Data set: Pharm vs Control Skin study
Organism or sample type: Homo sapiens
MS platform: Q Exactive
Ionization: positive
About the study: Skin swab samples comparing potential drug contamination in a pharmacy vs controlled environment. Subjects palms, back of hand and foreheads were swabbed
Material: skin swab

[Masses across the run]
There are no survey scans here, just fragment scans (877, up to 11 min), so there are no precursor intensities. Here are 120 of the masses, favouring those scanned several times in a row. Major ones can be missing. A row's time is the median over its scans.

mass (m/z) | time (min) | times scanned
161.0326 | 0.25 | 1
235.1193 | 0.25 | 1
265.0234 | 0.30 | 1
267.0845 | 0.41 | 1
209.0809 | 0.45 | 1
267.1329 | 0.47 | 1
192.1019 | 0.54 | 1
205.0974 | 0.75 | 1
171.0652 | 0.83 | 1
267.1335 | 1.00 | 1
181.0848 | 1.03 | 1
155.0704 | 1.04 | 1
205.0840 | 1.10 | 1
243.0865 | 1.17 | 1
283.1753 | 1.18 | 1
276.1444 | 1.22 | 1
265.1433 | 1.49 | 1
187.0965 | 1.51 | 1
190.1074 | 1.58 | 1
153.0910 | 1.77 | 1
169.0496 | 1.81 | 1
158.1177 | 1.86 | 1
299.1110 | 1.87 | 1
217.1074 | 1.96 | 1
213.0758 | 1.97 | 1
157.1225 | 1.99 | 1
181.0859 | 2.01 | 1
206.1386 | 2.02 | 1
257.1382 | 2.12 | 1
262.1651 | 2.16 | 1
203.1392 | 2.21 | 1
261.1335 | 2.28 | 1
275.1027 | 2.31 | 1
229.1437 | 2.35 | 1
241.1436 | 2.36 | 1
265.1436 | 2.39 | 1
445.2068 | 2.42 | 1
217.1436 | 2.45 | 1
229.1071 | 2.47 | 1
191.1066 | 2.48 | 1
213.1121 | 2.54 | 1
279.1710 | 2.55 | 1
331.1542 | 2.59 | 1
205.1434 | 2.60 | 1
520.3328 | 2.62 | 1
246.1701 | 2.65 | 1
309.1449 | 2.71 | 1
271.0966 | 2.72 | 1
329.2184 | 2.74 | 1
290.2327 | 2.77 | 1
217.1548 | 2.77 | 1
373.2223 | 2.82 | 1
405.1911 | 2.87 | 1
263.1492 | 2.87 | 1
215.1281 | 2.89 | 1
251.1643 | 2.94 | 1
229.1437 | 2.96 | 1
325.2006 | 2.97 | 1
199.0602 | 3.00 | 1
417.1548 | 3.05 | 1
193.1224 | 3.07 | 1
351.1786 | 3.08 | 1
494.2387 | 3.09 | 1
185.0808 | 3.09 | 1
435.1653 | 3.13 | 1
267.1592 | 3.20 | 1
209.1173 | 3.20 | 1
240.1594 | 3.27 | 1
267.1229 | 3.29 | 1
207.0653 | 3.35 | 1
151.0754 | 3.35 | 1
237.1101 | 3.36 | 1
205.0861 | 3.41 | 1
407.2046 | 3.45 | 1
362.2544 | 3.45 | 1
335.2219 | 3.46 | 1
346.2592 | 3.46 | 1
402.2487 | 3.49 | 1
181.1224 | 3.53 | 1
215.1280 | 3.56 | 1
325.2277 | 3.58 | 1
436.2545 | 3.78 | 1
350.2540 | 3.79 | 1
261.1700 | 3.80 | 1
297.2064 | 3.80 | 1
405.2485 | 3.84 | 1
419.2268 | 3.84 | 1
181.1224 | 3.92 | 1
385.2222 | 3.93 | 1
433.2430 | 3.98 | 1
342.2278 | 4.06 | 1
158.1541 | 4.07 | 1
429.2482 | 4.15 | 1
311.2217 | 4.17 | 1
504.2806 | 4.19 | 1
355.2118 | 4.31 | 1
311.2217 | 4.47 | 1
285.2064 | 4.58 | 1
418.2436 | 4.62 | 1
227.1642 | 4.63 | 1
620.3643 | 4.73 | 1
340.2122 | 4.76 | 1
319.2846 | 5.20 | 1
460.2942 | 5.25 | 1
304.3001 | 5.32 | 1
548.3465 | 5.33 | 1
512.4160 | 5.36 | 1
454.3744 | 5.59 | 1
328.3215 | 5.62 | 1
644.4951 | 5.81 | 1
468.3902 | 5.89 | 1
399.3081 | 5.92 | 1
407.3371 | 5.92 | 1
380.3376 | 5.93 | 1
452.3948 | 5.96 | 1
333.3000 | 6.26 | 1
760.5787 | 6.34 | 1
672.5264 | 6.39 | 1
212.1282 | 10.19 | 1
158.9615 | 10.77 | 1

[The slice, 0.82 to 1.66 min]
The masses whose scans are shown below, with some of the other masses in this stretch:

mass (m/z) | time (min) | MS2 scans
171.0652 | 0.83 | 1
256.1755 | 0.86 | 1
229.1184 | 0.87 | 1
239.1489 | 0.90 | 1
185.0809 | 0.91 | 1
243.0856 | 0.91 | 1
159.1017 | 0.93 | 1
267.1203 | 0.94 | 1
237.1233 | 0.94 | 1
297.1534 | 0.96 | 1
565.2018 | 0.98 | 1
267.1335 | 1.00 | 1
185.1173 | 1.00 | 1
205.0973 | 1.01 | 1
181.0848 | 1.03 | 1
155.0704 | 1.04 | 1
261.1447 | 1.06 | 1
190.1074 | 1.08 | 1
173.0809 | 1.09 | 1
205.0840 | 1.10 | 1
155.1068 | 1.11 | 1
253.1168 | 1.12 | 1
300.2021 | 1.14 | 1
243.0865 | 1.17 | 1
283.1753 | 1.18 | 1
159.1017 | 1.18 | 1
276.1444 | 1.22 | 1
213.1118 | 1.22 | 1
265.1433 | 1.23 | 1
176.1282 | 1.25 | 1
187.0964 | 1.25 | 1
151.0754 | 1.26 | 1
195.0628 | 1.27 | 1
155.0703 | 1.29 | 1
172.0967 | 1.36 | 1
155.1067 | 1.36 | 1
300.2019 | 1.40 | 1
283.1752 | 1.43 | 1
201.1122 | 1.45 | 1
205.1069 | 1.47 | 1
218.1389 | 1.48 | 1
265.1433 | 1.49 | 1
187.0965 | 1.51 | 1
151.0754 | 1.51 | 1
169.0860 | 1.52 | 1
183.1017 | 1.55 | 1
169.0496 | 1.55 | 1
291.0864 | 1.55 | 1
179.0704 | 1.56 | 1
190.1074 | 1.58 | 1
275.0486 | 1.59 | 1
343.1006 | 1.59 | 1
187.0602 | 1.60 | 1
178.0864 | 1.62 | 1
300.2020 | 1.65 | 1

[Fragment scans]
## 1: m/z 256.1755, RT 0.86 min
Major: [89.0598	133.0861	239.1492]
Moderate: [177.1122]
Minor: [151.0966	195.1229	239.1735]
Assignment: [M+NH4]+ of C10H22O6: pentaethylene glycol, OCCOCCOCCOCCOCCO. Class: Organooxygen compounds.
Peaks:
  239.1492 = C10H23O6+
  195.1229 = C8H19O5+
  177.1122 = C8H17O4+
  151.0966 = C6H15O4+
  133.0861 = C6H13O3+
  89.0598 = C4H9O2+
Chance of each structure for C10H22O6 [M+NH4]+:
  pentaethylene glycol, OCCOCCOCCOCCOCCO: 0.91
  something else: 0.09

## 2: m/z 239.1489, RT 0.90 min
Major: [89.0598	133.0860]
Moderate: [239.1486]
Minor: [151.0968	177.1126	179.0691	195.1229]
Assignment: Appears at about the same time as scan 1, and the two masses fit one molecule, C10H22O6, as [M+NH4]+ there and [M+H]+ here. The ion is then C10H23O6+.
Peaks:
  239.1486 = C10H23O6+ (precursor)
  133.0860 = C6H13O3+
  89.0598 = C4H9O2+

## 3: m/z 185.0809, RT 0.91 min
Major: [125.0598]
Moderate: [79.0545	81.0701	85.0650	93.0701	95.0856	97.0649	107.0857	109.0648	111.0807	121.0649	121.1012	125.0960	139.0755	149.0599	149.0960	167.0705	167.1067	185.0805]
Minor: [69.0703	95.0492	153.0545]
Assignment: Level 3: related to the [M+H]+ ion of Hydroxyphenyllactic acid, O=C(O)C(O)Cc1ccc(O)cc1, with +H2 (+2.0157 Da). So [M+H]+ of C9H12O4. The scaffold is a hypothesis.
Peaks:
  185.0805 = C9H13O4+ (precursor)
  167.0705 = C9H11O3+
  149.0599 = C9H9O2+
  139.0755 = C8H11O2+
  125.0598 = C7H9O2+
  121.0649 = C8H9O+
  111.0807 = C7H11O+
  109.0648 = C7H9O+
  97.0649 = C6H9O+
  95.0856 = C7H11+
  95.0492 = C6H7O+
  93.0701 = C7H9+
  81.0701 = C6H9+
  79.0545 = C6H7+
  69.0703 = C5H9+

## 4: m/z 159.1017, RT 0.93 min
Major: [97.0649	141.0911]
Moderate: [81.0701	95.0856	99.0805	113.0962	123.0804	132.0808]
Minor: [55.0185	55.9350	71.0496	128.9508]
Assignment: Ion C8H15O3+, likely [M+H]+ of C8H14O3; structure open.
Peaks:
  141.0911 = C8H13O2+
  123.0804 = C8H11O+
  113.0962 = C7H13O+
  99.0805 = C6H11O+
  97.0649 = C6H9O+
  95.0856 = C7H11+
  81.0701 = C6H9+

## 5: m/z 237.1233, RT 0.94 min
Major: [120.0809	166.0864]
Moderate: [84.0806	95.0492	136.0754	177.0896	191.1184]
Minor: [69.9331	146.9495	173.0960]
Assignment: The ion is C12H17N2O3+. Class: Carboxylic acids and derivatives.
Peaks:
  191.1184 = C11H15N2O+
  166.0864 = C9H12NO2+
  136.0754 = C8H10NO+
  120.0809 = C8H10N+
  95.0492 = C6H7O+
  84.0806 = C5H10N+

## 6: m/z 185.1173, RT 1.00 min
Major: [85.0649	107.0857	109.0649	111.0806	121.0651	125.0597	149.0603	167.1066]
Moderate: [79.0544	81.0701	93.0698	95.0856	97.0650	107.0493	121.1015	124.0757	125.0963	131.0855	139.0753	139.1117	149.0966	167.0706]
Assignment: Ion C10H17O3+, likely [M+H]+ of C10H16O3; structure open.
Peaks:
  167.1066 = C10H15O2+
  149.0966 = C10H13O+
  139.1117 = C9H15O+
  139.0753 = C8H11O2+
  131.0855 = C10H11+
  125.0963 = C8H13O+
  125.0597 = C7H9O2+
  121.1015 = C9H13+
  121.0651 = C8H9O+
  111.0806 = C7H11O+
  109.0649 = C7H9O+
  107.0857 = C8H11+
  107.0493 = C7H7O+
  97.0650 = C6H9O+
  95.0856 = C7H11+
  93.0698 = C7H9+
  85.0649 = C5H9O+
  81.0701 = C6H9+
  79.0544 = C6H7+

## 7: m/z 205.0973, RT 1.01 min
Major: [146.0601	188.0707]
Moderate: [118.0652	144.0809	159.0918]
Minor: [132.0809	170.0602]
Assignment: [M+H]+ of Tryptophan (C11H12N2O2); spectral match. NC(Cc1c[nH]c2ccccc12)C(=O)O Alternative with the same formula: O=C(O)CNCc1c[nH]c2ccccc12.
Peaks:
  188.0707 = C11H10NO2+
  170.0602 = C11H8NO+
  159.0918 = C10H11N2+
  146.0601 = C9H8NO+
  144.0809 = C10H10N+
  132.0809 = C9H10N+
  118.0652 = C8H8N+

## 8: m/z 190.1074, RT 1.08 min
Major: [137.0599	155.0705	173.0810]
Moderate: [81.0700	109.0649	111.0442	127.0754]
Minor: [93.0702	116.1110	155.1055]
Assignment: The ion is C8H16NO4+.
Peaks:
  173.0810 = C8H13O4+
  155.0705 = C8H11O3+
  137.0599 = C8H9O2+
  127.0754 = C7H11O2+
  111.0442 = C6H7O2+
  109.0649 = C7H9O+
  81.0700 = C6H9+

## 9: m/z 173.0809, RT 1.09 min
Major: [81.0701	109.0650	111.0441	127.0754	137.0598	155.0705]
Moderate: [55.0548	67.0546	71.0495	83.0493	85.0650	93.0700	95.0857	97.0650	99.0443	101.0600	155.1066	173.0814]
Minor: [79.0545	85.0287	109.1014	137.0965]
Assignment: The ion is C8H13O4+.
Peaks:
  173.0814 = C8H13O4+ (precursor)
  155.0705 = C8H11O3+
  137.0598 = C8H9O2+
  127.0754 = C7H11O2+
  111.0441 = C6H7O2+
  109.0650 = C7H9O+
  101.0600 = C5H9O2+
  99.0443 = C5H7O2+
  97.0650 = C6H9O+
  95.0857 = C7H11+
  93.0700 = C7H9+
  85.0650 = C5H9O+
  85.0287 = C4H5O2+
  83.0493 = C5H7O+
  81.0701 = C6H9+
  79.0545 = C6H7+
  71.0495 = C4H7O+
  67.0546 = C5H7+
  55.0548 = C4H7+

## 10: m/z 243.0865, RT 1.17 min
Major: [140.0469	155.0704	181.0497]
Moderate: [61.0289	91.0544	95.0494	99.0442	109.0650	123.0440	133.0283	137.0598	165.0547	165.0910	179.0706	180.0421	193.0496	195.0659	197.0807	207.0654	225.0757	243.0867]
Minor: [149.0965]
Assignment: Ion C11H15O6+, likely [M+H]+ of C11H14O6; structure open. Class: Organooxygen compounds.
Peaks:
  243.0867 = C11H15O6+ (precursor)
  225.0757 = C11H13O5+
  207.0654 = C11H11O4+
  197.0807 = C10H13O4+
  195.0659 = C10H11O4+
  193.0496 = C10H9O4+
  181.0497 = C9H9O4+
  179.0706 = C10H11O3+
  165.0910 = C10H13O2+
  165.0547 = C9H9O3+
  155.0704 = C8H11O3+
  140.0469 = C7H8O3+•
  137.0598 = C8H9O2+
  133.0283 = C8H5O2+
  123.0440 = C7H7O2+
  109.0650 = C7H9O+
  99.0442 = C5H7O2+
  95.0494 = C6H7O+
  91.0544 = C7H7+
  61.0289 = C2H5O2+
Chance of each structure for C11H14O6 [M+H]+:
  2,3-dihydroxy-1-(4-hydroxy-3,5-dimethoxyphenyl)propan-1-one, COc1cc(C(=O)C(O)CO)cc(OC)c1O: 0.48
  methyl 2-hydroxy-2-(4-hydroxy-3,5-dimethoxyphenyl)acetate, COC(=O)C(O)c1cc(OC)c(O)c(OC)c1: 0.04
  something else: 0.48

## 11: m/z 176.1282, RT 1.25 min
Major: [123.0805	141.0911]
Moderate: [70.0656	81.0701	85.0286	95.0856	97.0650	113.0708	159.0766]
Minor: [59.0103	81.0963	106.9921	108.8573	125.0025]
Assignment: The ion is C8H18NO3+.
Peaks:
  141.0911 = C8H13O2+
  123.0805 = C8H11O+
  97.0650 = C6H9O+
  95.0856 = C7H11+
  85.0286 = C4H5O2+
  81.0701 = C6H9+

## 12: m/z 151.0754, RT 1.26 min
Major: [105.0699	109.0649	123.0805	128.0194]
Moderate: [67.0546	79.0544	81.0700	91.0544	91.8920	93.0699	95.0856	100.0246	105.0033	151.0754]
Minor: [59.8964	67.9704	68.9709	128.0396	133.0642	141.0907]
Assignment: The ion is C9H11O2+.
Peaks:
  151.0754 = C9H11O2+ (precursor)
  133.0642 = C9H9O+
  123.0805 = C8H11O+
  109.0649 = C7H9O+
  105.0699 = C8H9+
  95.0856 = C7H11+
  93.0699 = C7H9+
  91.0544 = C7H7+
  81.0700 = C6H9+
  79.0544 = C6H7+
  67.0546 = C5H7+

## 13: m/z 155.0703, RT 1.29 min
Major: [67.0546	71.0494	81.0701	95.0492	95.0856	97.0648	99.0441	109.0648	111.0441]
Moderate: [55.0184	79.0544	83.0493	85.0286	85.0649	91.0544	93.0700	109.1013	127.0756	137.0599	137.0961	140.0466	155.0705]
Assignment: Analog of 2-(hydroxymethyl)benzoic acid (O=C(O)c1ccccc1CO); mass difference +2.0157, +H2. Ion C8H11O3+, neutral C8H10O3. Likely change: two more hydrogens (a reduced form). Treat the relationship as a lead only.
Peaks:
  155.0705 = C8H11O3+ (precursor)
  137.0599 = C8H9O2+
  127.0756 = C7H11O2+
  111.0441 = C6H7O2+
  109.0648 = C7H9O+
  99.0441 = C5H7O2+
  97.0648 = C6H9O+
  95.0492 = C6H7O+
  93.0700 = C7H9+
  91.0544 = C7H7+
  85.0649 = C5H9O+
  85.0286 = C4H5O2+
  83.0493 = C5H7O+
  81.0701 = C6H9+
  79.0544 = C6H7+
  71.0494 = C4H7O+
  67.0546 = C5H7+
  55.0184 = C3H3O+

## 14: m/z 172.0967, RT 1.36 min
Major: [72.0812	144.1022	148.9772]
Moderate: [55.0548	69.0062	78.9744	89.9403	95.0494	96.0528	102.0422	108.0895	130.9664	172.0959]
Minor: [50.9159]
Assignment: The ion is C8H14NO3+.
Peaks:
  172.0959 = C8H14NO3+ (precursor)
  144.1022 = C7H14NO2+
  95.0494 = C6H7O+
  72.0812 = C4H10N+
  55.0548 = C4H7+

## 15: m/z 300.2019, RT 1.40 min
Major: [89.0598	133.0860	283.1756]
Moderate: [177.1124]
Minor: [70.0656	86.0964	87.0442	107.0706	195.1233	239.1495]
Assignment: [M+NH4]+ of C12H26O7: Hexaethylene glycol, OCCOCCOCCOCCOCCOCCO. Class: Organooxygen compounds.
Peaks:
  283.1756 = C12H27O7+
  133.0860 = C6H13O3+
  89.0598 = C4H9O2+
Chance of each structure for C12H26O7 [M+NH4]+:
  Hexaethylene glycol, OCCOCCOCCOCCOCCOCCO: 0.94
  something else: 0.06

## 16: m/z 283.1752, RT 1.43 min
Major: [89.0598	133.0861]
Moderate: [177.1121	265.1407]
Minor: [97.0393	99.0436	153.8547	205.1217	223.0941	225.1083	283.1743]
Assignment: Comes out with scan 15, and together they fit one molecule, C12H26O7, as [M+NH4]+ there and [M+H]+ here. Likely Hexaethylene glycol, OCCOCCOCCOCCOCCOCCO (C12H26O7, [M+H]+). Class: Organooxygen compounds.
Peaks:
  283.1743 = C12H27O7+ (precursor)
  177.1121 = C8H17O4+
  133.0861 = C6H13O3+
  89.0598 = C4H9O2+
Chance of each structure for C12H26O7 [M+H]+:
  Hexaethylene glycol, OCCOCCOCCOCCOCCOCCO: 0.81
  something else: 0.19

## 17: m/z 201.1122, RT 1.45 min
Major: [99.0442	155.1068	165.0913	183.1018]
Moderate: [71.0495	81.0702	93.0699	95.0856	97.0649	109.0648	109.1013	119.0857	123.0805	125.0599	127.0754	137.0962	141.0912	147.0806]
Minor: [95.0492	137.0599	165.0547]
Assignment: Ion C10H17O4+, likely [M+H]+ of C10H16O4; structure open.
Peaks:
  183.1018 = C10H15O3+
  165.0913 = C10H13O2+
  155.1068 = C9H15O2+
  147.0806 = C10H11O+
  141.0912 = C8H13O2+
  137.0962 = C9H13O+
  127.0754 = C7H11O2+
  125.0599 = C7H9O2+
  123.0805 = C8H11O+
  119.0857 = C9H11+
  109.1013 = C8H13+
  109.0648 = C7H9O+
  99.0442 = C5H7O2+
  97.0649 = C6H9O+
  95.0856 = C7H11+
  95.0492 = C6H7O+
  93.0699 = C7H9+
  81.0702 = C6H9+
  71.0495 = C4H7O+
Chance of each structure for C10H16O4 [M+H]+:
  6,9-dioxo-decanoic acid, CC(=O)CCC(=O)CCCCC(=O)O: 0.31
  something else: 0.69

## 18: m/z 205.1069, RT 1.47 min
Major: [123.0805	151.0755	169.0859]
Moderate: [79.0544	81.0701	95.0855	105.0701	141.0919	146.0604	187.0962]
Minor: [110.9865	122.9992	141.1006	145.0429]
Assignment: Ion C9H17O5+, likely [M+H]+ of C9H16O5; structure open.
Peaks:
  187.0962 = C9H15O4+
  169.0859 = C9H13O3+
  151.0755 = C9H11O2+
  141.0919 = C8H13O2+
  123.0805 = C8H11O+
  105.0701 = C8H9+
  95.0855 = C7H11+
  81.0701 = C6H9+
  79.0544 = C6H7+
Chance of each structure for C9H16O5 [M+H]+:
  4-hydroxynonanedioic acid, O=C(O)CCCCC(O)CCC(=O)O: 0.15
  3-hydroxynonanedioic acid, O=C(O)CCCCCC(O)CC(=O)O (in silico): 0.08
  2-hydroxynonanedioic acid, O=C(O)CCCCCCC(O)C(=O)O: 0.07
  something else: 0.70

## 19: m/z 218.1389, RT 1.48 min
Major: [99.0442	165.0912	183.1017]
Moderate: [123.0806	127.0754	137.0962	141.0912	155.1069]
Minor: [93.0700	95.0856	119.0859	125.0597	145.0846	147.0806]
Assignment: Appears at about the same time as scan 17, and the two masses fit one molecule, C10H16O4, as [M+H]+ there and [M+NH4]+ here. The ion is then C10H20NO4+.
Peaks:
  183.1017 = C10H15O3+
  165.0912 = C10H13O2+
  155.1069 = C9H15O2+
  141.0912 = C8H13O2+
  137.0962 = C9H13O+
  127.0754 = C7H11O2+
  125.0597 = C7H9O2+
  123.0806 = C8H11O+
  99.0442 = C5H7O2+
Chance of each structure for C10H16O4 [M+NH4]+:
  6,9-dioxo-decanoic acid, CC(=O)CCC(=O)CCCCC(=O)O: 0.22
  something else: 0.78

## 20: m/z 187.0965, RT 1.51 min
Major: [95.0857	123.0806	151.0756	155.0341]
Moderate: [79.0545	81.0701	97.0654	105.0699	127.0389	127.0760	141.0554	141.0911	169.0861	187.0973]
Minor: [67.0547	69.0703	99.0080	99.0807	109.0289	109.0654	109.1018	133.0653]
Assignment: Appears at about the same time as scan 18, and the two masses fit one molecule, C9H16O5, as [M+H]+ there and [M+H-H2O]+ here. The ion is then C9H15O4+.
Peaks:
  187.0973 = C9H15O4+ (precursor)
  169.0861 = C9H13O3+
  151.0756 = C9H11O2+
  141.0911 = C8H13O2+
  141.0554 = C7H9O3+
  127.0760 = C7H11O2+
  127.0389 = C6H7O3+
  123.0806 = C8H11O+
  105.0699 = C8H9+
  97.0654 = C6H9O+
  95.0857 = C7H11+
  81.0701 = C6H9+
  79.0545 = C6H7+

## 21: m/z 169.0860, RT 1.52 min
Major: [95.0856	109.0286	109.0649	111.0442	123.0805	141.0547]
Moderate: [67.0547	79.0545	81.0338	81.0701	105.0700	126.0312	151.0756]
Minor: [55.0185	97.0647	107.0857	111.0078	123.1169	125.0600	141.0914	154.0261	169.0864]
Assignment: The ion is C9H13O3+. Possibly formed in the source.
Peaks:
  169.0864 = C9H13O3+ (precursor)
  151.0756 = C9H11O2+
  141.0547 = C7H9O3+
  126.0312 = C6H6O3+•
  125.0600 = C7H9O2+
  123.0805 = C8H11O+
  111.0442 = C6H7O2+
  111.0078 = C5H3O3+
  109.0649 = C7H9O+
  109.0286 = C6H5O2+
  105.0700 = C8H9+
  95.0856 = C7H11+
  81.0701 = C6H9+
  81.0338 = C5H5O+
  79.0545 = C6H7+
  67.0547 = C5H7+

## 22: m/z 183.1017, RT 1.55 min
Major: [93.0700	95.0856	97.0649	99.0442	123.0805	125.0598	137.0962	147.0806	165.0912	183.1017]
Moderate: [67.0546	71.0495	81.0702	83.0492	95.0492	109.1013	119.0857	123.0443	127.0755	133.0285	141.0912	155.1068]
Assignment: The ion is C10H15O3+.
Peaks:
  183.1017 = C10H15O3+ (precursor)
  165.0912 = C10H13O2+
  155.1068 = C9H15O2+
  147.0806 = C10H11O+
  141.0912 = C8H13O2+
  137.0962 = C9H13O+
  127.0755 = C7H11O2+
  125.0598 = C7H9O2+
  123.0805 = C8H11O+
  123.0443 = C7H7O2+
  119.0857 = C9H11+
  109.1013 = C8H13+
  99.0442 = C5H7O2+
  97.0649 = C6H9O+
  95.0856 = C7H11+
  95.0492 = C6H7O+
  93.0700 = C7H9+
  83.0492 = C5H7O+
  81.0702 = C6H9+
  71.0495 = C4H7O+
  67.0546 = C5H7+

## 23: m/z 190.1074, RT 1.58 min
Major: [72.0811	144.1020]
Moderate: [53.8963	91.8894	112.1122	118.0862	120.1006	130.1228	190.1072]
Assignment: The ion is C8H16NO4+.
Peaks:
  190.1072 = C8H16NO4+ (precursor)
  144.1020 = C7H14NO2+
  118.0862 = C5H12NO2+
  112.1122 = C7H14N+
  72.0811 = C4H10N+

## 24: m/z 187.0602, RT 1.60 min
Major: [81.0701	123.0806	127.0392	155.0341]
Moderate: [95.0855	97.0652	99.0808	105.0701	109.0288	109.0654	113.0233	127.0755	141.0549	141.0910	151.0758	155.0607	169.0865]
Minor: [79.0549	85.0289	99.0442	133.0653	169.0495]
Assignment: Ion C8H11O5+, likely [M+H]+ of C8H10O5; structure open.
Peaks:
  169.0495 = C8H9O4+
  155.0341 = C7H7O4+
  141.0549 = C7H9O3+
  127.0392 = C6H7O3+
  113.0233 = C5H5O3+
  109.0654 = C7H9O+
  109.0288 = C6H5O2+
  99.0808 = C6H11O+
  97.0652 = C6H9O+
  81.0701 = C6H9+
Chance of each structure for C8H10O5 [M+H]+:
  methyl 2-(3-methoxy-5-oxo-2H-furan-2-yl)acetate, COC(=O)CC1OC(=O)C=C1OC: 0.18
  something else: 0.82

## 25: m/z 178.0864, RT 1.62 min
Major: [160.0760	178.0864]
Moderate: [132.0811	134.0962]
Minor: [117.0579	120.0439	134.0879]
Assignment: Ion C10H12NO2+, likely [M+H]+ of C10H11NO2; structure open.
Peaks:
  178.0864 = C10H12NO2+ (precursor)
  160.0760 = C10H10NO+
  134.0962 = C9H12N+
  132.0811 = C9H10N+
Chance of each structure for C10H11NO2 [M+H]+:
  CN1CC23CC1C=CC2=CC(=O)O3: 0.06
  3-(methylaminomethyl)-3H-2-benzofuran-1-one, CNCC1OC(=O)c2ccccc21: 0.06
  something else: 0.88

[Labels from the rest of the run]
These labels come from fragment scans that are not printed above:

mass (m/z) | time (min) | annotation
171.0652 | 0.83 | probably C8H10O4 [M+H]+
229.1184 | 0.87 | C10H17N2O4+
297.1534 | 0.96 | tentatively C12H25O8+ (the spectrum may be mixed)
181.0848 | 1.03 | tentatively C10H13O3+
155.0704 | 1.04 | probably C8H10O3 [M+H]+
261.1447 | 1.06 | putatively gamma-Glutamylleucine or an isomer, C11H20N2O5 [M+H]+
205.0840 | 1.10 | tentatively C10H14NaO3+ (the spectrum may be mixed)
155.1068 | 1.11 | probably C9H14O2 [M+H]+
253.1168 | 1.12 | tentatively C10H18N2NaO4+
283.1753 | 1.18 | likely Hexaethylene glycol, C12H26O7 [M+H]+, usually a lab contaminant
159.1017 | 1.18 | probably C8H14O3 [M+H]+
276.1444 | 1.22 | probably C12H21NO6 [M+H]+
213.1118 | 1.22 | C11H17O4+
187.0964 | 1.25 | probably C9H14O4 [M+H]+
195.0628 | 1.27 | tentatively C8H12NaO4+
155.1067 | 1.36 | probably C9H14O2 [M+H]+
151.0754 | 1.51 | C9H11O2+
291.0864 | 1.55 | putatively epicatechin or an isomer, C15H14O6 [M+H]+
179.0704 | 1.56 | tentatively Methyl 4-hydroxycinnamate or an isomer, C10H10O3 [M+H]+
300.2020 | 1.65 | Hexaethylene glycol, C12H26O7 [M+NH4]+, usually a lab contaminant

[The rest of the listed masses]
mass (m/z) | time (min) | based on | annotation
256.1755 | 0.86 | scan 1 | pentaethylene glycol, C10H22O6 [M+NH4]+, usually a lab contaminant
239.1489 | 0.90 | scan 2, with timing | probably [M+H]+ of the molecule that gives 256.1755 (pentaethylene glycol), usually a lab contaminant
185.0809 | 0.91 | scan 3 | probably C9H12O4 [M+H]+
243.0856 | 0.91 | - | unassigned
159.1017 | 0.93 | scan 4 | probably C8H14O3 [M+H]+
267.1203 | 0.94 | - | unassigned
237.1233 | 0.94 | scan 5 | C12H17N2O3+
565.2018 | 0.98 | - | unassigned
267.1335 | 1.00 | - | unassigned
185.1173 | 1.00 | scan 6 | probably C10H16O3 [M+H]+
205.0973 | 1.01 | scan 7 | putatively Tryptophan or an isomer, C11H12N2O2 [M+H]+
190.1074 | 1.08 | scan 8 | C8H16NO4+
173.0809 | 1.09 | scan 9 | C8H13O4+
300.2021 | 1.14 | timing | probably [M+NH4]+ of the molecule that gives 283.1753 (likely Hexaethylene glycol), usually a lab contaminant
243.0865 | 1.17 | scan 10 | probably C11H14O6 [M+H]+
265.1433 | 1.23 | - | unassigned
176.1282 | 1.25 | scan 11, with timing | probably [M+NH4]+ of the molecule that gives 159.1017 (C8H14O3)
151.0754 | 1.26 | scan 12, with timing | probably [M+H-2H2O]+ of the molecule that gives 187.0964 (C9H14O4)
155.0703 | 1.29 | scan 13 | C8H11O3+
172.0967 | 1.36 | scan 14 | C8H14NO3+
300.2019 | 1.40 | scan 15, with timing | probably [M+NH4]+ of the molecule that gives 283.1752 (likely Hexaethylene glycol), usually a lab contaminant
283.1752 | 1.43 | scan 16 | likely Hexaethylene glycol, C12H26O7 [M+H]+, usually a lab contaminant
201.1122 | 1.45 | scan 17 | probably C10H16O4 [M+H]+
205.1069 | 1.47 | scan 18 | probably C9H16O5 [M+H]+
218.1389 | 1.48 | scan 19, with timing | probably [M+NH4]+ of the molecule that gives 201.1122 (C10H16O4)
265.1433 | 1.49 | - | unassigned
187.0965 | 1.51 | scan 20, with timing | probably [M+H-H2O]+ of the molecule that gives 205.1069 (C9H16O5)
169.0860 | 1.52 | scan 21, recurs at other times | C9H13O3+ (perhaps background, or a peak's tail)
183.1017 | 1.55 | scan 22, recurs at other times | C10H15O3+ (perhaps background, or a peak's tail)
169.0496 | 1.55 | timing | probably [M+H-H2O]+ of the molecule that gives 187.0602 (C8H10O5)
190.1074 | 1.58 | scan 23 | C8H16NO4+
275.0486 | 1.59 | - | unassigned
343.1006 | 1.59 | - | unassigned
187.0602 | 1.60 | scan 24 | probably C8H10O5 [M+H]+
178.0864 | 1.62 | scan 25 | probably C10H11NO2 [M+H]+

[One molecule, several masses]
- At 0.86 min, 2 masses probably come from one molecule, pentaethylene glycol (C10H22O6), usually a lab contaminant: 256.1755 [M+NH4]+ and 239.1489 [M+H]+.
- At 1.18 min, 2 masses probably come from one molecule, likely Hexaethylene glycol (C12H26O7), usually a lab contaminant: 283.1753 [M+H]+ and 300.2021 [M+NH4]+.
- At 1.18 min, 2 masses probably come from one molecule, C8H14O3: 159.1017 [M+H]+ and 176.1282 [M+NH4]+.
- At 1.25 min, 2 masses probably come from one molecule, C9H14O4: 187.0964 [M+H]+ and 151.0754 [M+H-2H2O]+.
- At 1.43 min, 2 masses probably come from one molecule, likely Hexaethylene glycol (C12H26O7), usually a lab contaminant: 283.1752 [M+H]+ and 300.2019 [M+NH4]+.
- At 1.45 min, 2 masses probably come from one molecule, C10H16O4: 201.1122 [M+H]+ and 218.1389 [M+NH4]+.
- At 1.47 min, 2 masses probably come from one molecule, C9H16O5: 205.1069 [M+H]+ and 187.0965 [M+H-H2O]+.
- At 1.60 min, 2 masses probably come from one molecule, C8H10O5: 187.0602 [M+H]+ and 169.0496 [M+H-H2O]+.